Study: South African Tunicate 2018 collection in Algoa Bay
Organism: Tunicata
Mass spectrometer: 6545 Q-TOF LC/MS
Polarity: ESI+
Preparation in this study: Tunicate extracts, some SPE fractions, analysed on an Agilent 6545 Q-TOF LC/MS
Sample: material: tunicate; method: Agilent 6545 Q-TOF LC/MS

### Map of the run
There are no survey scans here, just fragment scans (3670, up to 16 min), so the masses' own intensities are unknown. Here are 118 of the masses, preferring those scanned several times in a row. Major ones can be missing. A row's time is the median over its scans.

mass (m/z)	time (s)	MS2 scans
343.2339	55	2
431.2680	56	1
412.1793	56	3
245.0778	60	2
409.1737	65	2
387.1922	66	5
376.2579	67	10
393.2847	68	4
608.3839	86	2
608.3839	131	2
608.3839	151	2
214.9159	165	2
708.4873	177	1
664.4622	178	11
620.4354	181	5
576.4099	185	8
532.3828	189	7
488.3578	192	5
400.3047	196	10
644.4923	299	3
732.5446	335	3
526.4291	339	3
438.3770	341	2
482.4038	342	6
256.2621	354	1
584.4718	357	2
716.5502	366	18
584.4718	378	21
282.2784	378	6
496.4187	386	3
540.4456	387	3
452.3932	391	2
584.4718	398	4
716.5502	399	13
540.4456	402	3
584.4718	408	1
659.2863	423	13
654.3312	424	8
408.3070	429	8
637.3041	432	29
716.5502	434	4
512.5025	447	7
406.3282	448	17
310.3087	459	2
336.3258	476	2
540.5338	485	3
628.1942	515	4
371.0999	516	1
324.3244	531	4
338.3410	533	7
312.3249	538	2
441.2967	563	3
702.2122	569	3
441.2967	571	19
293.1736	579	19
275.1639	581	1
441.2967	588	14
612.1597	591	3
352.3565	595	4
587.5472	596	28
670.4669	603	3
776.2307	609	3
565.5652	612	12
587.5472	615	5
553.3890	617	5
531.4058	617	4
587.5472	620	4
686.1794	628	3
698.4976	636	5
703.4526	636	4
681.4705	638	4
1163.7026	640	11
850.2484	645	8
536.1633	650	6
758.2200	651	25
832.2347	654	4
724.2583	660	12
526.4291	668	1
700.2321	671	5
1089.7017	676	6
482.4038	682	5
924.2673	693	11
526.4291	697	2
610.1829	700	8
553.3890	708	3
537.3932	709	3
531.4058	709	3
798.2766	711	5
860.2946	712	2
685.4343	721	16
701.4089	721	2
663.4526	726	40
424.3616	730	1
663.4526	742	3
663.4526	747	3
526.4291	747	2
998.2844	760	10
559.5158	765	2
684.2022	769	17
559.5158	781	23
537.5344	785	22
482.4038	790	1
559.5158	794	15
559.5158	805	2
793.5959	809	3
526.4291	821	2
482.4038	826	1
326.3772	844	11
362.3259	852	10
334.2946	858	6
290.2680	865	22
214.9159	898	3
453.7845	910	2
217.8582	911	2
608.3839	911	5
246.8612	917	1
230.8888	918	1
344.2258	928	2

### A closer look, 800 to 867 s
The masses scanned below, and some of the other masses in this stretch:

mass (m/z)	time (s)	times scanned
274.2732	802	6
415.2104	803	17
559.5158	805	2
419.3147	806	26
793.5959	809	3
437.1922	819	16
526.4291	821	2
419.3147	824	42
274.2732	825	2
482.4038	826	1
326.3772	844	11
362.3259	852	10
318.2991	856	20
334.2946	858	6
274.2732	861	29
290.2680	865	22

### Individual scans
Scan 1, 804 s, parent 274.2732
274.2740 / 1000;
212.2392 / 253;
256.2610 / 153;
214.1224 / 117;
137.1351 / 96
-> Best ion formula, uncertain: C16H36NO2+.

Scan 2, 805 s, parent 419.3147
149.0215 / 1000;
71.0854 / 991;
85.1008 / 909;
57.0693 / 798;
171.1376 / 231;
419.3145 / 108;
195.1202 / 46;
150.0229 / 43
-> By mass alone: 85.1008 C6H13+, 71.0854 C5H11+, 57.0693 C4H9+.

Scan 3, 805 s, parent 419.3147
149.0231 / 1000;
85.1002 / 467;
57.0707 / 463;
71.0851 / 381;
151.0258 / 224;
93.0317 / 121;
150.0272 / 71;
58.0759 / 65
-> By mass alone: 71.0851 C5H11+, 57.0707 C4H9+.

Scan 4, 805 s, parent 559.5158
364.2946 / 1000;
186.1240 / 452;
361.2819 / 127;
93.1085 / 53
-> Best ion formula, uncertain: C34H68N2NaO2+. Another ion of the same compound would help confirm this. Much of the strong signal is not assigned to this ion.

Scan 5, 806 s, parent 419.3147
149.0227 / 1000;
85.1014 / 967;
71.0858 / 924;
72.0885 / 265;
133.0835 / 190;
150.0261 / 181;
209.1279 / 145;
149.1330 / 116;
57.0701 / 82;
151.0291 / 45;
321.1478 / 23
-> Ranked ion formulas (unconfirmed): C26H43O4+ 0.71. Top candidate: [M+H]+ of C26H42O4. If C26H43O4+: assigned ions: 149.1330 C11H17+, 149.0227 C8H5O3+, 85.1014 C6H13+, 71.0858 C5H11+, 57.0701 C4H9+. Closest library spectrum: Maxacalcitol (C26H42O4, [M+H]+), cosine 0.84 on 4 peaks; too weak to name it.

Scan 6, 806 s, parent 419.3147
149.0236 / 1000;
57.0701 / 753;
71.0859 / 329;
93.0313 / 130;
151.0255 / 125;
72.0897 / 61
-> Ranked ion formulas (unconfirmed): C26H43O4+ 0.79. Top candidate: [M+H]+ of C26H42O4. If C26H43O4+: assigned product ions: 149.0236 C8H5O3+, 71.0859 C5H11+, 57.0701 C4H9+. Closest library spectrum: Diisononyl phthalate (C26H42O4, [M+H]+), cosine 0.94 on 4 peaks; too weak to name it.

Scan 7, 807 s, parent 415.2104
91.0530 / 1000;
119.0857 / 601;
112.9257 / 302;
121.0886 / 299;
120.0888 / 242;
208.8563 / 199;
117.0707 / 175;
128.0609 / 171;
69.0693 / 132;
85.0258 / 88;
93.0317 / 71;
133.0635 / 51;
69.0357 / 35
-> Best ion formula, uncertain: C24H31O6+.

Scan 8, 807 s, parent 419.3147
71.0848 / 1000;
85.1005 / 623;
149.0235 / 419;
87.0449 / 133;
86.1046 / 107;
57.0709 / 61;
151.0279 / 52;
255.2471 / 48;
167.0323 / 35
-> Ranked ion formulas (unconfirmed): C26H43O4+ 0.64. Top candidate: [M+H]+ of C26H42O4. If C26H43O4+: peaks explained: 149.0235 C8H5O3+, 87.0449 C4H7O2+, 85.1005 C6H13+, 71.0848 C5H11+. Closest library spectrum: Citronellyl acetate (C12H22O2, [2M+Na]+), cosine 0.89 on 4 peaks; too weak to name it.

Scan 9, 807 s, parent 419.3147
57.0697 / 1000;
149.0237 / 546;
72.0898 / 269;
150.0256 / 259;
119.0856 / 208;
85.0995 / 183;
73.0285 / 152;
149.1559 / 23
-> Tentatively Diisononyl phthalate, CC(C)CCCCCCOC(=O)c1ccccc1C(=O)OCCCCCCC(C)C or a related isomer (C26H42O4, [M+H]+). Likely class: Benzene and substituted derivatives.
Assigned peaks: 57.0697 C4H9+; 73.0285 C3H5O2+; 119.0856 C9H11+; 149.0237 C8H5O3+
Ranked candidates for C26H42O4 [M+H]+: Diisononyl phthalate, CC(C)CCCCCCOC(=O)c1ccccc1C(=O)OCCCCCCC(C)C: 0.29; Bis(3,5,5-trimethylhexyl) phthalate, CC(CCOC(=O)c1ccccc1C(=O)OCCC(C)CC(C)(C)C)CC(C)(C)C: 0.09; CC(C)CCCCCCCOC(=O)c1ccccc1C(=O)OCCCCCC(C)C: 0.06; Dinonyl phthalate, CCCCCCCCCOC(=O)c1ccccc1C(=O)OCCCCCCCCC: 0.03; bis(2,6-dimethylheptyl) benzene-1,2-dicarboxylate, CC(C)CCCC(C)COC(=O)c1ccccc1C(=O)OCC(C)CCCC(C)C: 0.03; other: 0.50

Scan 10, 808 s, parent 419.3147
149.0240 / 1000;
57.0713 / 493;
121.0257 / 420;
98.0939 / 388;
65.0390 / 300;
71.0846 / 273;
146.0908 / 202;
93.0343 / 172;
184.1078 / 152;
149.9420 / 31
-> Ion C26H43O4+, likely [M+H]+ of C26H42O4; structure open. A better scan would help confirm this.
Assigned peaks: 65.0390 C5H5+; 71.0846 C5H11+; 93.0343 C6H5O+; 149.0240 C8H5O3+

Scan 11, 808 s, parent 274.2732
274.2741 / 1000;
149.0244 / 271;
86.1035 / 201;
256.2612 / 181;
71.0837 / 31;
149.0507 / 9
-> Composition C16H36NO2+; not identified further. A better scan would help confirm this.

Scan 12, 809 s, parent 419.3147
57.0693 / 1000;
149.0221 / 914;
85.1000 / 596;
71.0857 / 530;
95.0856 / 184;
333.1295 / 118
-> By mass alone: 95.0856 C7H11+, 71.0857 C5H11+, 57.0693 C4H9+.

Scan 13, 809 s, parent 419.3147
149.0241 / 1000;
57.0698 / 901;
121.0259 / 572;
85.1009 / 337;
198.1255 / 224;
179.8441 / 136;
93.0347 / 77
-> Tentatively Diisononyl phthalate, CC(C)CCCCCCOC(=O)c1ccccc1C(=O)OCCCCCCC(C)C or a related isomer (C26H42O4, [M+H]+).
Assigned peaks: 57.0698 C4H9+; 85.1009 C6H13+; 149.0241 C8H5O3+

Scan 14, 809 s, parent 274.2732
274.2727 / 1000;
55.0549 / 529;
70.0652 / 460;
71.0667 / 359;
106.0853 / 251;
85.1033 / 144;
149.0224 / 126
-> Best ion formula, uncertain: C16H36NO2+.
Assigned peaks: 55.0549 C4H7+; 70.0652 C4H8N+; 106.0853 C4H12NO2+ loss of C12H24; 274.2727 C16H36NO2+ (precursor)
Ranked candidates: Lauryldiethanolamine, CCCCCCCCCCCCN(CCO)CCO as [M+H]+: 0.26; Methyl pentadecanoate, CCCCCCCCCCCCCCC(=O)OC as [M+NH4]+: 0.04; Ethyl myristate, CCCCCCCCCCCCCC(=O)OCC as [M+NH4]+: 0.03; other: 0.67

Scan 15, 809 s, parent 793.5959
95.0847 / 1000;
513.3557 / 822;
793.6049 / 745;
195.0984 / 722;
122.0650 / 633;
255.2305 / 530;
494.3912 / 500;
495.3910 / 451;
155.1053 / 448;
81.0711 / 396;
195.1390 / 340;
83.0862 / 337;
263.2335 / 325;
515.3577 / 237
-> By mass alone: 95.0847 C7H11+, 83.0862 C6H11+.

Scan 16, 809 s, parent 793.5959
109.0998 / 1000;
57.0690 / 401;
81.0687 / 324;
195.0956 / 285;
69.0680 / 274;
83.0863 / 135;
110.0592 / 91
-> Best ion formula, uncertain: C43H86O10P+.

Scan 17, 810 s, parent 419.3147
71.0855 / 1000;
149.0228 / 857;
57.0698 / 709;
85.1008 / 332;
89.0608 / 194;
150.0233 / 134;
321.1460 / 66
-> Ranked ion formulas (unconfirmed): C26H43O4+ 0.78. Top candidate: [M+H]+ of C26H42O4. If C26H43O4+: assigned ions: 149.0228 C8H5O3+, 85.1008 C6H13+, 71.0855 C5H11+, 57.0698 C4H9+. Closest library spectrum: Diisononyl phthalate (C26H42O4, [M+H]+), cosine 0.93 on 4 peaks; too weak to name it.

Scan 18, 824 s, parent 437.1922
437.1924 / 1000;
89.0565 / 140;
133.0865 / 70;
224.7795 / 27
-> Best ion formula, uncertain: C24H30NaO6+. A better scan would help confirm this.

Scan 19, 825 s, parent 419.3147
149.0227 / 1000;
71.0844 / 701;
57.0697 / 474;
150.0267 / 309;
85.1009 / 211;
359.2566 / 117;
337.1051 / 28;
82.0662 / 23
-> By mass alone: 85.1009 C6H13+, 57.0697 C4H9+.

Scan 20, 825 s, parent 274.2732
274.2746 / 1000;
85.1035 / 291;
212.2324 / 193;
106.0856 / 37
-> Composition C16H36NO2+; not identified further. A better scan would help confirm this.

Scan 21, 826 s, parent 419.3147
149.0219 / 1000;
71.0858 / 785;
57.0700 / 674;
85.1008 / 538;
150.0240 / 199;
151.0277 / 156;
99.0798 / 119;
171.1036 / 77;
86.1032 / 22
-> By mass alone: 85.1008 C6H13+, 71.0858 C5H11+, 57.0700 C4H9+.

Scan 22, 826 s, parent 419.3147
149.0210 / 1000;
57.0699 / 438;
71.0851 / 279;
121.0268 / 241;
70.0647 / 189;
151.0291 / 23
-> By mass alone: 71.0851 C5H11+, 70.0647 C4H8N+, 57.0699 C4H9+. Often a marker: 70.0647 (proline immonium); isomers are possible.

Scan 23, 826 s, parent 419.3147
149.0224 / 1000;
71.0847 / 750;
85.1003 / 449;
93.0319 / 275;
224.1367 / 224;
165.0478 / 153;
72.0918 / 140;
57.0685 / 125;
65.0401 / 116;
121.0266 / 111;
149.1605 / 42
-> Ion C26H43O4+, likely [M+H]+ of C26H42O4; structure open. Likely class: Benzene and substituted derivatives. A better scan would help confirm this.
Assigned peaks: 71.0847 C5H11+; 85.1003 C6H13+; 149.0224 C8H5O3+

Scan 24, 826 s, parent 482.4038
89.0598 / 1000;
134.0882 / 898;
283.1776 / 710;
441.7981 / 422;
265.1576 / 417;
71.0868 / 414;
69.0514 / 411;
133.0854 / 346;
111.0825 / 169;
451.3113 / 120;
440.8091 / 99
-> Best ion formula, uncertain: C25H56NO7+. This spectrum alone may not be enough to confirm it.

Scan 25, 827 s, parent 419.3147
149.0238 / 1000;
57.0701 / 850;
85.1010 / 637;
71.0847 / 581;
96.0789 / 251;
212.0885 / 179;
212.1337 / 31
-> By mass alone: 85.1010 C6H13+, 71.0847 C5H11+, 57.0701 C4H9+.

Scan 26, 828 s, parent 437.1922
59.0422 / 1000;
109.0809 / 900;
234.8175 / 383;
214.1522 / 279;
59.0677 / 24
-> Best ion formula, uncertain: C24H30NaO6+. A better scan would help confirm this. Much of the strong signal is not assigned to this ion.

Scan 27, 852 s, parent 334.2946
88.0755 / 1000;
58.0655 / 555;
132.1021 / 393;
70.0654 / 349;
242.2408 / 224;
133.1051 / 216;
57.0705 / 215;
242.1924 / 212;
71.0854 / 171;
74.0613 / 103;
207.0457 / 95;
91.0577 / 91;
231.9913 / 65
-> Composition C18H40NO4+; not identified further. A better scan would help confirm this.
Assigned peaks: 57.0705 C4H9+; 58.0655 C3H8N+; 70.0654 C4H8N+; 71.0854 C5H11+; 88.0755 C4H10NO+; 132.1021 C6H14NO2+

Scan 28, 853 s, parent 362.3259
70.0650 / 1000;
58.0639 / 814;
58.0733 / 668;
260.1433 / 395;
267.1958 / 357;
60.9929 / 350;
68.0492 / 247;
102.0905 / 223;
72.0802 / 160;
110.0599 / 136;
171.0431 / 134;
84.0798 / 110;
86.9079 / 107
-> Best ion formula, uncertain: C20H44NO4+.

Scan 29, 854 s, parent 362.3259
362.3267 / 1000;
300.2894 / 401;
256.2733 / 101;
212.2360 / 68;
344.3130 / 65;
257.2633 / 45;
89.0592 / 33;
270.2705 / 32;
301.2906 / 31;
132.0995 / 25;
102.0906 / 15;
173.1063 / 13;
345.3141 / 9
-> Best ion formula, uncertain: C20H44NO4+.
Assigned peaks: 212.2360 C14H30N+ loss of C6H14O4; 300.2894 C18H38NO2+ loss of C2H6O2; 362.3267 C20H44NO4+ (precursor)

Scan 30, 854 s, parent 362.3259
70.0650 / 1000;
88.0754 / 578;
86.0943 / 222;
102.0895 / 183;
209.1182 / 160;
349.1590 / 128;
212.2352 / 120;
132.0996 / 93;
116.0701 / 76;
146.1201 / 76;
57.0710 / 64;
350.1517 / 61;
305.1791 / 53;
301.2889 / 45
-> Best ion formula, uncertain: C20H44NO4+. A better scan would help confirm this.
Assigned peaks: 70.0650 C4H8N+; 88.0754 C4H10NO+; 116.0701 C5H10NO2+

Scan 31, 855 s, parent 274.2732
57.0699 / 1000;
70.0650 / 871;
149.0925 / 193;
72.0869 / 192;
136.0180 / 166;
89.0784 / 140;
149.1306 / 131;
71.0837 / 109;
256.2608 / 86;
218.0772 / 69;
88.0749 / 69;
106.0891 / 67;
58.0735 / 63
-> Composition C16H36NO2+; not identified further. A better scan would help confirm this.
Assigned peaks: 57.0699 C4H9+

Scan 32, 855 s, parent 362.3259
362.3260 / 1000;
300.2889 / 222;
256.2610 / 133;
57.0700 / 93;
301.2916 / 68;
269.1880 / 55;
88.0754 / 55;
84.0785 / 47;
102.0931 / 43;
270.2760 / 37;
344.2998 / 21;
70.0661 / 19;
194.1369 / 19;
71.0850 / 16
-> Composition C20H44NO4+; not identified further.

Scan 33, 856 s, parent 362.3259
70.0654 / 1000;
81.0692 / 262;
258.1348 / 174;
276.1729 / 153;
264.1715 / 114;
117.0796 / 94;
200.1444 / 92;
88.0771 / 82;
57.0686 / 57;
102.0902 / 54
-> Best ion formula, uncertain: C20H44NO4+.
Assigned peaks: 70.0654 C4H8N+; 81.0692 C6H9+
Ranked candidates for C20H43NO4 [M+H]+: CCCCCCCCCCCCN(CCOCCO)CCOCCO: 0.16; other: 0.84

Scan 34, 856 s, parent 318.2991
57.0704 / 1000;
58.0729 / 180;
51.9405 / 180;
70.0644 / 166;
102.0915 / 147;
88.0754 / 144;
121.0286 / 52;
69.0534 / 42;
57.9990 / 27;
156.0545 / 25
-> Best ion formula, uncertain: C18H40NO3+.
Assigned peaks: 57.0704 C4H9+; 70.0644 C4H8N+; 88.0754 C4H10NO+; 102.0915 C5H12NO+

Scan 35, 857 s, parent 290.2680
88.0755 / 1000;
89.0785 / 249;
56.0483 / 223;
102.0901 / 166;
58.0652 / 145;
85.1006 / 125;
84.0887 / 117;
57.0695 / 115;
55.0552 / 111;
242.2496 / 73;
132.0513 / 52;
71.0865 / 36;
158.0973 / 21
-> Ion C16H36NO3+, likely [M+H]+ of C16H35NO3; structure open. A better scan would help confirm this.
Assigned peaks: 57.0695 C4H9+; 58.0652 C3H8N+; 85.1006 C6H13+; 88.0755 C4H10NO+
Ranked candidates for C16H32O3 [M+NH4]+: 16-hydroxypalmitic acid, O=C(O)CCCCCCCCCCCCCCCO: 0.12; other: 0.88

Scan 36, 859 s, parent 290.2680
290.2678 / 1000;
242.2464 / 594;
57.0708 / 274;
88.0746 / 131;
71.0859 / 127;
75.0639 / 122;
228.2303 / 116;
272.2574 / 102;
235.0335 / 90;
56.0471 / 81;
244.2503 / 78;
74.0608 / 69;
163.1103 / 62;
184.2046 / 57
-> Composition C16H36NO3+; not identified further. A better scan would help confirm this.
Assigned peaks: 57.0708 C4H9+; 71.0859 C5H11+; 74.0608 C3H8NO+; 242.2464 C15H32NO+ loss of CH4O2; 272.2574 C16H34NO2+ loss of H2O; 290.2678 C16H36NO3+ (precursor)
Ranked candidates for C16H32O3 [M+NH4]+: 16-hydroxypalmitic acid, O=C(O)CCCCCCCCCCCCCCCO: 0.26; hydroxyhexadecanoate, CCCCCCCCCCCCCCC(O)C(=O)O: 0.04; other: 0.70

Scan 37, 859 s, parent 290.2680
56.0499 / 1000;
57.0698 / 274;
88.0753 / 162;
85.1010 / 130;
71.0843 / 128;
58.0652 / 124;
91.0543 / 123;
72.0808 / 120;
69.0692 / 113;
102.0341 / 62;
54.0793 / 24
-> Best ion formula, uncertain: C16H36NO3+.
Assigned peaks: 56.0499 C3H6N+; 57.0698 C4H9+; 58.0652 C3H8N+; 69.0692 C5H9+; 72.0808 C4H10N+; 85.1010 C6H13+; 88.0753 C4H10NO+; 91.0543 C7H7+

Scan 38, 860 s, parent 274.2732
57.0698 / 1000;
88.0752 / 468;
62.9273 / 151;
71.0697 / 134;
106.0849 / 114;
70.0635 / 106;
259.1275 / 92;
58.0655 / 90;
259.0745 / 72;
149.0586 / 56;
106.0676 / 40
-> Ion C16H36NO2+, likely [M+H]+ of C16H35NO2; structure open. A better scan would help confirm this.
Assigned peaks: 57.0698 C4H9+; 58.0655 C3H8N+; 88.0752 C4H10NO+ loss of C12H26O
Ranked candidates: Lauryldiethanolamine, CCCCCCCCCCCCN(CCO)CCO as [M+H]+: 0.42; Ethyl myristate, CCCCCCCCCCCCCC(=O)OCC as [M+NH4]+: 0.07; other: 0.51

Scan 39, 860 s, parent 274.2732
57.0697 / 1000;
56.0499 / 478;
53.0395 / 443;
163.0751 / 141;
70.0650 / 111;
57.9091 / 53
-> Ion C16H36NO2+, likely [M+H]+ of C16H35NO2; structure open.
Assigned peaks: 53.0395 C4H5+; 56.0499 C3H6N+; 57.0697 C4H9+; 70.0650 C4H8N+
Ranked candidates for C16H35NO2 [M+H]+: Lauryldiethanolamine, CCCCCCCCCCCCN(CCO)CCO: 0.28; other: 0.72

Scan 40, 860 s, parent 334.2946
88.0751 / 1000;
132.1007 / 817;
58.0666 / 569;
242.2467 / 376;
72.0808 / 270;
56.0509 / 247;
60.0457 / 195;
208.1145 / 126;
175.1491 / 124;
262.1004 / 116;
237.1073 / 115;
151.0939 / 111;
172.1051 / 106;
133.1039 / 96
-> Best ion formula, uncertain: C18H40NO4+.

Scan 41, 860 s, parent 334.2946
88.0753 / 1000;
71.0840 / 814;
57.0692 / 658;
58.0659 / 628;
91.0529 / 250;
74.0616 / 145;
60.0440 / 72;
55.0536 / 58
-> Composition C18H40NO4+; not identified further. A better scan would help confirm this.
Assigned peaks: 55.0536 C4H7+; 57.0692 C4H9+; 58.0659 C3H8N+; 60.0440 C2H6NO+; 88.0753 C4H10NO+

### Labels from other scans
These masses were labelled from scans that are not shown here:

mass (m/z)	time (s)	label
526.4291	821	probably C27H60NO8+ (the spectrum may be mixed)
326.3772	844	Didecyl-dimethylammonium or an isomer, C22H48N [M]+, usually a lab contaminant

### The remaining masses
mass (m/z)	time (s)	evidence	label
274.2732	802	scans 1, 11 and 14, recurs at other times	tentatively C16H36NO2+ (perhaps background, or a peak's tail)
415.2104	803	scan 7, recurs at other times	tentatively C24H31O6+ (perhaps background, or a peak's tail)
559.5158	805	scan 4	tentatively C34H68N2NaO2+ (the spectrum may be mixed)
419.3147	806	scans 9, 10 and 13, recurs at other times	tentatively Diisononyl phthalate or an isomer, C26H42O4 [M+H]+, usually a lab contaminant (perhaps background, or a peak's tail)
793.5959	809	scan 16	tentatively C43H86O10P+
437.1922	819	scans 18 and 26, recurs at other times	tentatively C24H30NaO6+ (perhaps background, or a peak's tail)
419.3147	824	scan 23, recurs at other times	probably C26H42O4 [M+H]+ (perhaps background, or a peak's tail)
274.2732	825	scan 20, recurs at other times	probably C16H36NO2+ (perhaps background, or a peak's tail)
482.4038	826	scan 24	tentatively C25H56NO7+
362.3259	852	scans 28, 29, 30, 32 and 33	tentatively C20H44NO4+
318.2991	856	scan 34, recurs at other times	tentatively C18H40NO3+ (perhaps background, or a peak's tail)
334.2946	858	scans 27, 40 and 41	probably C18H40NO4+
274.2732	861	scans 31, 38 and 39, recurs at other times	probably C16H35NO2 [M+H]+ (perhaps background, or a peak's tail)
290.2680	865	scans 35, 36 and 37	probably C16H35NO3 [M+H]+